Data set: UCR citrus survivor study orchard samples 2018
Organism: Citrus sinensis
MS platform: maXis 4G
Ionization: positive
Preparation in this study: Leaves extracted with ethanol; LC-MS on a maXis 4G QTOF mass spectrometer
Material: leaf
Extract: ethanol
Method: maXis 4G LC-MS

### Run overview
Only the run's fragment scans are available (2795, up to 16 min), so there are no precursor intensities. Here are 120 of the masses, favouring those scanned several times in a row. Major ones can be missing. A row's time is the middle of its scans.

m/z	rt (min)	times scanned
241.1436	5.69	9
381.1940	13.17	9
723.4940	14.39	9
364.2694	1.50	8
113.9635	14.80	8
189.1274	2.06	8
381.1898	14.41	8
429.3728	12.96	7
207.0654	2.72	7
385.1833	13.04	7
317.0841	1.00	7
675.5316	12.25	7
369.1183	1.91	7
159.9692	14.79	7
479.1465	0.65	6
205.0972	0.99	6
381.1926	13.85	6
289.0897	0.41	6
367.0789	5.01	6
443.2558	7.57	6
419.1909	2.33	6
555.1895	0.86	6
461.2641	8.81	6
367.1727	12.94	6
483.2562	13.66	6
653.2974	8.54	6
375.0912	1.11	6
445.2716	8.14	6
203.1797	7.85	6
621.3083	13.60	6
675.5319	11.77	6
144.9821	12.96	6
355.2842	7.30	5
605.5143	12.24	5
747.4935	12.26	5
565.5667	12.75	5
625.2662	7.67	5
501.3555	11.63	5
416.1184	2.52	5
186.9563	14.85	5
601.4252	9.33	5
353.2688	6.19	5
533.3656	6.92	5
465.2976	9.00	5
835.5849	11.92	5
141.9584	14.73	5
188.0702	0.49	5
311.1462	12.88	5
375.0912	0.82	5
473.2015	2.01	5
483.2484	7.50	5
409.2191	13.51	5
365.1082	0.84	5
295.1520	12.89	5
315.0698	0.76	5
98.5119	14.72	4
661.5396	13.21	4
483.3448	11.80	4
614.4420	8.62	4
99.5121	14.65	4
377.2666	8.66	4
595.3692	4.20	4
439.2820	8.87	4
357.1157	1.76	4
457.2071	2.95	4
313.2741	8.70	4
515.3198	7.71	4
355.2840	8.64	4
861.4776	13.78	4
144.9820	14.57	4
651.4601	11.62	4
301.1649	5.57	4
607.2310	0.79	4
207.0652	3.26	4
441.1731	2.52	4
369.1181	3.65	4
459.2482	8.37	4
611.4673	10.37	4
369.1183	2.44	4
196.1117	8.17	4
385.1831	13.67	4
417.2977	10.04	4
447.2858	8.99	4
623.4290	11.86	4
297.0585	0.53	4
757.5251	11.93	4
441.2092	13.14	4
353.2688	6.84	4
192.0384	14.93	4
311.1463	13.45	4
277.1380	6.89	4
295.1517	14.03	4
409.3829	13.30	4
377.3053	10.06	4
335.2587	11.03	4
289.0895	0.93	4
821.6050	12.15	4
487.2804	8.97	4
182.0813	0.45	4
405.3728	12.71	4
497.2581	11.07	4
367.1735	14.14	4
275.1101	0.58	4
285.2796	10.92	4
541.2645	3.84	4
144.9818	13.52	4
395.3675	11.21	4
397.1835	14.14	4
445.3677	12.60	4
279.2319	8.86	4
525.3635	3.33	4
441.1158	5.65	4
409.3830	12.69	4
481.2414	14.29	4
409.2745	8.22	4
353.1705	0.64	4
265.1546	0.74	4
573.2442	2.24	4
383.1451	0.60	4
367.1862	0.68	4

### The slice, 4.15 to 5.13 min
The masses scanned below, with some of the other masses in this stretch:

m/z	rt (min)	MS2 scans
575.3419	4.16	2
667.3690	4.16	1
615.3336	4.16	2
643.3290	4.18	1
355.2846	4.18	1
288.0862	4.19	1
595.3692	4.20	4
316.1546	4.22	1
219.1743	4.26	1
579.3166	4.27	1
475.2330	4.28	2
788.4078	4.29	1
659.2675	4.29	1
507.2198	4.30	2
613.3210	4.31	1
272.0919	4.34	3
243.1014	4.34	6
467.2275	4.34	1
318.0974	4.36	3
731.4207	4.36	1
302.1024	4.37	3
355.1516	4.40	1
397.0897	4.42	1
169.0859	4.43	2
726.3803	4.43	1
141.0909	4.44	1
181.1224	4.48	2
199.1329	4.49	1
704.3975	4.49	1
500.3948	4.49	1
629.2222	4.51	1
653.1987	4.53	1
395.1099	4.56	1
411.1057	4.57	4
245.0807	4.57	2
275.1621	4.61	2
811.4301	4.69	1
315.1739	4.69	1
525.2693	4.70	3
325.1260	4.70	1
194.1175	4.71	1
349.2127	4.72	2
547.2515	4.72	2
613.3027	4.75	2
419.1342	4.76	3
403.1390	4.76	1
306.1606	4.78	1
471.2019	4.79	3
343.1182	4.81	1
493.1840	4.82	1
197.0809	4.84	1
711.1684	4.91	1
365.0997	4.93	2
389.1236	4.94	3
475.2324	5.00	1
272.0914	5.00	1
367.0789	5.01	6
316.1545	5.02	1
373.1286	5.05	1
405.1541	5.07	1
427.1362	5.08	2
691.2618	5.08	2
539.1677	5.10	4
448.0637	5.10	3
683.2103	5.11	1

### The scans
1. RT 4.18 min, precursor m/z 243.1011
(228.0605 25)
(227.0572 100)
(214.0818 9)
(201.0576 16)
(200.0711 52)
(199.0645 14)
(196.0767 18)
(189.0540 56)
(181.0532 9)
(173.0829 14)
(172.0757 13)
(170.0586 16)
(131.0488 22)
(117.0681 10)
Composition C15H15O3+; not identified further. A better scan would help confirm this.

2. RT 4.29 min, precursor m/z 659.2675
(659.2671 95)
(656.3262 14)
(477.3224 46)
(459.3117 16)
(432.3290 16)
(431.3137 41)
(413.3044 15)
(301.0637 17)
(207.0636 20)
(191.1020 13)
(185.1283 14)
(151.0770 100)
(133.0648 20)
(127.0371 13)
Best ion formula, uncertain: C32H44NaO13+. A better scan would help confirm this.

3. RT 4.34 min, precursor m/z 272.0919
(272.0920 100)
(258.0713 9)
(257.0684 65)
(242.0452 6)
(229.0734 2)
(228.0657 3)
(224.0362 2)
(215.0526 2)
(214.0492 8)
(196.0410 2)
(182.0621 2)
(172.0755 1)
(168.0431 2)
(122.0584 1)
Likely formula C15H13NO4 ([M+H]+, ion C15H14NO4+).
Peaks: 272.0920 precursor | 257.0684 C14H11NO4+• | 242.0452 C13H8NO4+ loss of C2H6 | 228.0657 C13H10NO3+ loss of C2H4O | 214.0492 C12H8NO3+ loss of C3H6O

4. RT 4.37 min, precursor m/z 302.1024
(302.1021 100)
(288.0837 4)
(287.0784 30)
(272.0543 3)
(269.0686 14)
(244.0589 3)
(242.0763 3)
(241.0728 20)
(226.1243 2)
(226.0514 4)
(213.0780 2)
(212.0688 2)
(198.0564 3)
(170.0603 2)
Likely formula C16H15NO5 ([M+H]+, ion C16H16NO5+). Likely class: Quinolines and derivatives.
Ranked candidates for C16H15NO5 [M+H]+: Citpressine I, COc1cc(O)c2c(=O)c3ccc(O)c(OC)c3n(C)c2c1 (0.15) | grandisine I, COc1cc(O)c2c(=O)c3ccc(OC)c(O)c3n(C)c2c1 (0.05) | none of these (0.80)
Peaks: 302.1021 precursor | 287.0784 C15H13NO5+• | 272.0543 C14H10NO5+ loss of C2H6 | 269.0686 C15H11NO4+• | 241.0728 C14H11NO3+• | 170.0603 C11H8NO+

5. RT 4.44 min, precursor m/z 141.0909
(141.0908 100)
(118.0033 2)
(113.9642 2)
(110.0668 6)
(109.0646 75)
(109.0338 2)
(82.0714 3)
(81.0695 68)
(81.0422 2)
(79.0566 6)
Composition C8H13O2+; not identified further.
Peaks: 141.0908 precursor | 109.0646 C7H9O+ loss of CH4O | 81.0695 C6H9+ loss of C2H4O2

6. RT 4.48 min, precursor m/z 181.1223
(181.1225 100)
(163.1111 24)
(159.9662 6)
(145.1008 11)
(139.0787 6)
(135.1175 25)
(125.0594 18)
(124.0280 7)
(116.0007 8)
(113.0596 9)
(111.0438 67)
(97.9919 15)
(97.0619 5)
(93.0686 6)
Composition C11H17O2+; not identified further.
Ranked candidates for C11H16O2 [M+H]+: 2,2,3-trimethyl-3,5,6,7-tetrahydro-1-benzofuran-4-one, CC1C2=C(CCCC2=O)OC1(C)C (0.15) | Dihydroactinidiolide, CC1(C)CCCC2(C)OC(=O)C=C12 (0.09) | 4a-methyl-3-methylidene-4,5,6,7,8,8a-hexahydrochromen-2-one, C=C1CC2(C)CCCCC2OC1=O (0.05) | none of these (0.71)
Peaks: 181.1225 precursor | 163.1111 C11H15O+ loss of H2O | 145.1008 C11H13+ loss of 2 H2O | 135.1175 C10H15+ loss of CH2O2 | 125.0594 C7H9O2+ loss of C4H8 | 113.0596 C6H9O2+ loss of C5H8 | 111.0438 C6H7O2+ loss of C5H10

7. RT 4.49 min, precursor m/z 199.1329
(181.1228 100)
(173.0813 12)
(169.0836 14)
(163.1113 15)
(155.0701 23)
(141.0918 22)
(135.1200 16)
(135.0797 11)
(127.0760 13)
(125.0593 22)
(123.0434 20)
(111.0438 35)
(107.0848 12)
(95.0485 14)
Likely formula C11H18O3 ([M+H]+, ion C11H19O3+).
Peaks: 181.1228 C11H17O2+ loss of H2O | 163.1113 C11H15O+ loss of 2 H2O | 155.0701 C8H11O3+ loss of C3H8 | 135.0797 C9H11O+ | 127.0760 C7H11O2+ loss of C4H8O | 125.0593 C7H9O2+ loss of C4H10O | 111.0438 C6H7O2+ loss of C5H12O | 107.0848 C8H11+ loss of C3H8O3 | 95.0485 C6H7O+

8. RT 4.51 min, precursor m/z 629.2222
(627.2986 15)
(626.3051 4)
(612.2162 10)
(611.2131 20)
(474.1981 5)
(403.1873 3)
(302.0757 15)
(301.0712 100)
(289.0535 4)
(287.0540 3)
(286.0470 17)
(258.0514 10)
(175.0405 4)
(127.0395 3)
Best ion formula, uncertain: C32H37O13+.
Peaks: 611.2131 C32H35O12+ loss of H2O | 301.0712 C16H13O6+ | 286.0470 C15H10O6+•

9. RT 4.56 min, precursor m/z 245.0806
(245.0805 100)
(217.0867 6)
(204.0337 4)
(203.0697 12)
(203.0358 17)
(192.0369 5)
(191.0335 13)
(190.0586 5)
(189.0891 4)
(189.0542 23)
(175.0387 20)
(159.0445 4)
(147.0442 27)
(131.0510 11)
Composition C14H13O4+; not identified further. Likely class: Coumarins and derivatives. May be an in-source fragment.
Peaks: 245.0805 precursor | 203.0697 C12H11O3+ loss of C2H2O | 191.0335 C10H7O4+ loss of C4H6 | 189.0542 C11H9O3+ loss of C3H4O | 175.0387 C10H7O3+ loss of C4H6O | 159.0445 C10H7O2+ loss of C4H6O2 | 147.0442 C9H7O2+ loss of C5H6O2

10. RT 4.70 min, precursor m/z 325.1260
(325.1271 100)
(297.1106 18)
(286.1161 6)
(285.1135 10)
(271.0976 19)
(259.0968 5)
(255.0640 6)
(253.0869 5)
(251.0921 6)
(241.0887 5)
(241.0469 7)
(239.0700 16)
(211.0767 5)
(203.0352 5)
Likely metal adduct ion.

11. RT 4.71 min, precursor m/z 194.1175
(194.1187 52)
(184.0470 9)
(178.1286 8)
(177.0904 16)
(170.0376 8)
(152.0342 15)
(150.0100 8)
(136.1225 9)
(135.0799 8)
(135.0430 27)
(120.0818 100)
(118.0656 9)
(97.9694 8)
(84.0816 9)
Mass differences fit NH3 to 177.0904, C3H9N to 135.0430. Low-mass fragments fit 135.0799 C9H11O+.

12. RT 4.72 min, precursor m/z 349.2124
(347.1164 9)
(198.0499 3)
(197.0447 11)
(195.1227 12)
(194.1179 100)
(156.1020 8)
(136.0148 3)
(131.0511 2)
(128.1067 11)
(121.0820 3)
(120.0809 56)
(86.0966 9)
Likely formula C19H28N2O4 ([M+H]+, ion C19H29N2O4+). Likely class: Carboxylic acids and derivatives.
Ranked candidates for C19H28N2O4 [M+H]+: CCOC(=O)C(Cc1ccccc1)NC(=O)C(CC(C)C)NC(C)=O (in silico) (0.21) | CCOC(=O)C(Cc1ccccc1)NC(=O)C(NC(C)=O)C(C)CC (0.08) | none of these (0.71)
Peaks: 194.1179 C11H16NO2+ | 156.1020 C8H14NO2+ | 128.1067 C7H14NO+ | 120.0809 C8H10N+ | 86.0966 C5H12N+

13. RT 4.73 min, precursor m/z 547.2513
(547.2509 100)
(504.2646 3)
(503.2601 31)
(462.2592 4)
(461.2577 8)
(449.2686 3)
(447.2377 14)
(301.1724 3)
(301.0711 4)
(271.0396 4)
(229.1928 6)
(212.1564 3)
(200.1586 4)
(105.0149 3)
Best ion formula, uncertain: C27H40NaO10+.
Peaks: 547.2509 precursor | 503.2601 C26H40NaO8+ loss of CO2 | 447.2377 C25H35O7+ | 212.1564 C16H20+•

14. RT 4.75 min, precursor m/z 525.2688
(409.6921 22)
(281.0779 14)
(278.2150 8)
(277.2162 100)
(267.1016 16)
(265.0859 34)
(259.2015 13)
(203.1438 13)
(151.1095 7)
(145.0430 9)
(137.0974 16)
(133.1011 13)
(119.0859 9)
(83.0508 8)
Best ion formula, uncertain: C27H41O10+. A better scan would help confirm this.
Peaks: 277.2162 C18H29O2+ | 267.1016 C17H15O3+ | 265.0859 C17H13O3+ | 133.1011 C10H13+ | 119.0859 C9H11+

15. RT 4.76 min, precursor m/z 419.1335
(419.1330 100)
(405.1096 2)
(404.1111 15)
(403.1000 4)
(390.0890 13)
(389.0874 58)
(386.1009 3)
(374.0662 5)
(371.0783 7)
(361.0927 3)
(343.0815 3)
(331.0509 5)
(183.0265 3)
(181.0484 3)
Composition C21H23O9+; not identified further. A better scan would help confirm this.

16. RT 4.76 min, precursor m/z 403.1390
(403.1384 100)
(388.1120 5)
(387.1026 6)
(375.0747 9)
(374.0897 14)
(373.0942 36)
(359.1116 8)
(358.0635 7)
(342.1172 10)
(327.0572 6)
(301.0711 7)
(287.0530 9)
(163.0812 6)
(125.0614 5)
Likely formula C21H22O8 ([M+H]+, ion C21H23O8+).

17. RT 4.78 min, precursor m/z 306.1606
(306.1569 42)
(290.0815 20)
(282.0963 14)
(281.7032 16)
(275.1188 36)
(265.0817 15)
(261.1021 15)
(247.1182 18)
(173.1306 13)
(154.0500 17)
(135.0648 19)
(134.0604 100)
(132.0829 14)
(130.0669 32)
Composition C19H20N3O+; not identified further. A better scan would help confirm this.

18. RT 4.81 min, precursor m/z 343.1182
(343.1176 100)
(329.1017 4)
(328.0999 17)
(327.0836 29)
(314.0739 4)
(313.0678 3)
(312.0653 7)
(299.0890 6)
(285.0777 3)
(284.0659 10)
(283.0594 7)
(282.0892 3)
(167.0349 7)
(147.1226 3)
Composition C19H19O6+; not identified further. A better scan would help confirm this.

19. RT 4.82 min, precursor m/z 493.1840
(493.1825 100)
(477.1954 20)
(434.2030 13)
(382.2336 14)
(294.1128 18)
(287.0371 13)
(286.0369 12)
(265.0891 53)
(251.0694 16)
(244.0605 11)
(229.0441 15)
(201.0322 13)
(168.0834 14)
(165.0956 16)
Best ion formula, uncertain: C26H30NaO8+. A better scan would help confirm this.

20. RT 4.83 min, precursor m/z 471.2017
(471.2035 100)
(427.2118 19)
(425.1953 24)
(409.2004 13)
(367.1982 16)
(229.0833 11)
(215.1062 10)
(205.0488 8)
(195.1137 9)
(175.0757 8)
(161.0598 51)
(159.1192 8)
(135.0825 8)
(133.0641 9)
Mass differences fit CO2 to 427.2118, CH2O2 to 425.1953. Low-mass fragments fit 133.0641 C9H9O+.

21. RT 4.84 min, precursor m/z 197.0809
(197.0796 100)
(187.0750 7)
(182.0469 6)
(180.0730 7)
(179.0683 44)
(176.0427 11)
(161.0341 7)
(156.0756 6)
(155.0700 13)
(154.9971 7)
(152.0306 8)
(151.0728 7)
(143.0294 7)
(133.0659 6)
Likely formula C10H12O4 ([M+H]+, ion C10H13O4+).

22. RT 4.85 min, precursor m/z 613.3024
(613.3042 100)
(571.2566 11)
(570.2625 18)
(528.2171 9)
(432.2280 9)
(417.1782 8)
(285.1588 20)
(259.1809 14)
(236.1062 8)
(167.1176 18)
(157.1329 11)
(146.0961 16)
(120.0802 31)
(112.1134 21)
Likely formula C35H40N4O6 ([M+H]+, ion C35H41N4O6+). Likely class: Carboxylic acids and derivatives.
Peaks: 613.3042 precursor | 432.2280 C26H30N3O3+ | 285.1588 C17H21N2O2+ | 259.1809 C16H23N2O+ | 236.1062 C16H14NO+ | 167.1176 C9H15N2O+ | 157.1329 C8H17N2O+ | 146.0961 C10H12N+ | 120.0802 C8H10N+

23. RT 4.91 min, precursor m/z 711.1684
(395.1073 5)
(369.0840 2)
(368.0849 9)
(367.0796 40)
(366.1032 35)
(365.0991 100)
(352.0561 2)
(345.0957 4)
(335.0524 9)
Best ion formula, uncertain: C36H32NaO14+.
Ranked candidates for C18H16O7 [2M+Na]+: Trypacidin, COC(=O)C1=CC(=O)C=C(OC)C12Oc1cc(C)cc(OC)c1C2=O (0.25) | none of these (0.75)
Peaks: 395.1073 C29H15O2+ | 367.0796 C20H15O7+ | 365.0991 C19H18NaO6+ | 345.0957 C18H17O7+ | 335.0524 C17H12NaO6+

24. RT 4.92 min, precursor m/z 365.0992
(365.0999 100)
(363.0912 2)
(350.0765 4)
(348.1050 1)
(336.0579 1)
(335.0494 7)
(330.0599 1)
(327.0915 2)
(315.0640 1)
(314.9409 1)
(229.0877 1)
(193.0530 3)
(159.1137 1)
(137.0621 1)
Best ion formula, uncertain: C19H18NaO6+.

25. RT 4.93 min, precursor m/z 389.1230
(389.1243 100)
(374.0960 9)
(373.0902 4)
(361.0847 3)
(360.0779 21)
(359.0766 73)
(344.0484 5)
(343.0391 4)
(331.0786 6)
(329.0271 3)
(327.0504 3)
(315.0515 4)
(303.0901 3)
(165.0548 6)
Composition C20H21O8+; not identified further. A better scan would help confirm this.
Peaks: 389.1243 precursor | 373.0902 C19H17O8+ loss of CH4 | 359.0766 C18H15O8+ loss of C2H6 | 327.0504 C17H11O7+ | 165.0548 C9H9O3+

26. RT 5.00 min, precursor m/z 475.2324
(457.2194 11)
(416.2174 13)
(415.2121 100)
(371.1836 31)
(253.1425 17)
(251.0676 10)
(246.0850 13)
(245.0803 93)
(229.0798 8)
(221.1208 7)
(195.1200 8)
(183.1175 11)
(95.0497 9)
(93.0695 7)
Composition C26H35O8+; not identified further.
Peaks: 415.2121 C24H31O6+ loss of C2H4O2 | 371.1836 C22H27O5+ | 253.1425 C14H21O4+ | 245.0803 C14H13O4+ | 95.0497 C6H7O+ | 93.0695 C7H9+

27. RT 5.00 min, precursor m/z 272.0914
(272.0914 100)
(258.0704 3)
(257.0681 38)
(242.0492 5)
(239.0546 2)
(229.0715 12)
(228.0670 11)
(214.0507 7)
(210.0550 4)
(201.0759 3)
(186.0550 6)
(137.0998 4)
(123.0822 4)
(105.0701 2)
Best ion formula, uncertain: C15H14NO4+.
Ranked candidates for C15H13NO4 [M+H]+: 8-hydroxy-1,4-dimethoxy-10H-acridin-9-one, COc1ccc(OC)c2c(=O)c3c(O)cccc3[nH]c12 (0.10) | 1-hydroxy-3,5-dimethoxy-10H-acridin-9-one, COc1cc(O)c2c(=O)c3cccc(OC)c3[nH]c2c1 (0.07) | Enkleine, COc1ccc2cc3c(=O)[nH]cc(OC)c3c(O)c2c1 (0.07) | 1-hydroxy-3,7-dimethoxy-10H-acridin-9-one, COc1cc(O)c2c(=O)c3cc(OC)ccc3[nH]c2c1 (0.03) | none of these (0.73)
Peaks: 272.0914 precursor | 257.0681 C14H11NO4+• | 210.0550 C13H8NO2+ loss of C2H6O2 | 186.0550 C11H8NO2+ loss of C4H6O2 | 105.0701 C8H9+

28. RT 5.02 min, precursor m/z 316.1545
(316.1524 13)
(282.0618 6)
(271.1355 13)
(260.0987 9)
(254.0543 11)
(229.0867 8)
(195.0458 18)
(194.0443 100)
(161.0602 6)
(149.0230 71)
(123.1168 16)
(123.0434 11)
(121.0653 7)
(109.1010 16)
Composition C18H22NO4+; not identified further.
Peaks: 316.1524 precursor | 194.0443 C9H8NO4+ | 161.0602 C10H9O2+ | 149.0230 C8H5O3+ | 123.1168 C9H15+ | 123.0434 C7H7O2+ | 121.0653 C8H9O+ | 109.1010 C8H13+

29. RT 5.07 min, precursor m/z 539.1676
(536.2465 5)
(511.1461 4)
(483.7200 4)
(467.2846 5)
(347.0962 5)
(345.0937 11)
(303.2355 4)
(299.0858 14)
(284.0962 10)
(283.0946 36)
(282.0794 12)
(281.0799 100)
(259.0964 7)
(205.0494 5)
Composition C30H28NaO8+; not identified further.
Peaks: 345.0937 C16H18NaO7+ | 281.0799 C17H13O4+ | 259.0964 C15H15O4+ | 205.0494 C11H9O4+

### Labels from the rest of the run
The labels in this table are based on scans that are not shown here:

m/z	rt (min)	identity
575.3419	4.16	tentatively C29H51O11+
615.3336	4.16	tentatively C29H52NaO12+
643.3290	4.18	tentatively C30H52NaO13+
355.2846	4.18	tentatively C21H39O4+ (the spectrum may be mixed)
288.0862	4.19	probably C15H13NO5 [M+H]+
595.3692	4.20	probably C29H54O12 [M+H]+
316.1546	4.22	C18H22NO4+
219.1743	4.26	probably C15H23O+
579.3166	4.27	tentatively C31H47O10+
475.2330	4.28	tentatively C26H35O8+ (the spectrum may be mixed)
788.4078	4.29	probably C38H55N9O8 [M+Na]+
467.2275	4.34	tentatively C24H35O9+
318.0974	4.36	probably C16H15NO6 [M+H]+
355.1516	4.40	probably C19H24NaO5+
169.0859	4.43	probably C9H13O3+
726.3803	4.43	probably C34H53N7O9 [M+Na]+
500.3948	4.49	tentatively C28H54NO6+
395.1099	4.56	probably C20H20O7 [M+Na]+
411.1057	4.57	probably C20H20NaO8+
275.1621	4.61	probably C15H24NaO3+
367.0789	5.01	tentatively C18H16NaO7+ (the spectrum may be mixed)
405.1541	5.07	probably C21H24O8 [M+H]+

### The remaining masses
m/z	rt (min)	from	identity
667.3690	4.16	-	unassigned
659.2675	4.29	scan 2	tentatively C32H44NaO13+
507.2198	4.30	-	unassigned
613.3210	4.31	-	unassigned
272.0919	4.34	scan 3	probably C15H13NO4 [M+H]+
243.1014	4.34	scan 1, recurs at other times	probably C15H15O3+ (perhaps background, or a peak's tail)
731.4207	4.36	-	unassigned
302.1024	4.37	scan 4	probably C16H15NO5 [M+H]+
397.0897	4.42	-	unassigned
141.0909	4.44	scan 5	C8H13O2+
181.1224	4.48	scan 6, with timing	probably [M+H-H2O]+ of the molecule that gives 199.1329 (C11H18O3)
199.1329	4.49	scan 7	probably C11H18O3 [M+H]+
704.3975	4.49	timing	probably [M+H]+ of the molecule that gives 726.3803 (C34H53N7O9)
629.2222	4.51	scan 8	tentatively C32H37O13+
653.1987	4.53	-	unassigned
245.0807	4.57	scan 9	C14H13O4+
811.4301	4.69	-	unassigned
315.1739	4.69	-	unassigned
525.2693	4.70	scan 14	tentatively C27H41O10+
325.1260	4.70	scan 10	probably a metal adduct ion
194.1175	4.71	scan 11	unassigned
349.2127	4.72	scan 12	probably C19H28N2O4 [M+H]+
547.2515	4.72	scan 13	tentatively C27H40NaO10+
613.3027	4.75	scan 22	probably C35H40N4O6 [M+H]+
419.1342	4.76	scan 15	probably C21H23O9+
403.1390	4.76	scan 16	probably C21H22O8 [M+H]+
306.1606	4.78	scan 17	probably C19H20N3O+
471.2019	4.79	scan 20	unassigned
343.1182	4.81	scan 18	probably C19H19O6+
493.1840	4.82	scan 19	tentatively C26H30NaO8+
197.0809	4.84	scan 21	probably C10H12O4 [M+H]+
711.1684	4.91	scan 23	tentatively C36H32NaO14+
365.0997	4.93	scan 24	tentatively C19H18NaO6+
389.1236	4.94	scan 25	probably C20H21O8+
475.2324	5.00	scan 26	C26H35O8+
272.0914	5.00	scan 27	tentatively C15H14NO4+
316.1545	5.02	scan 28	C18H22NO4+
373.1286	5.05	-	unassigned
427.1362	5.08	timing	probably [M+Na]+ of the molecule that gives 405.1541 (C21H24O8)
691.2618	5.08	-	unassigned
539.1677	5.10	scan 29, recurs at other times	C30H28NaO8+ (perhaps background, or a peak's tail)
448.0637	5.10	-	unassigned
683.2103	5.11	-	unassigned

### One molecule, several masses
- At 4.43 min, 2 masses probably come from one molecule, C34H53N7O9: 726.3803 [M+Na]+ and 704.3975 [M+H]+.
- At 4.49 min, 2 masses probably come from one molecule, C11H18O3: 199.1329 [M+H]+ and 181.1224 [M+H-H2O]+.
- At 5.07 min, 2 masses probably come from one molecule, C21H24O8: 405.1541 [M+H]+ and 427.1362 [M+Na]+.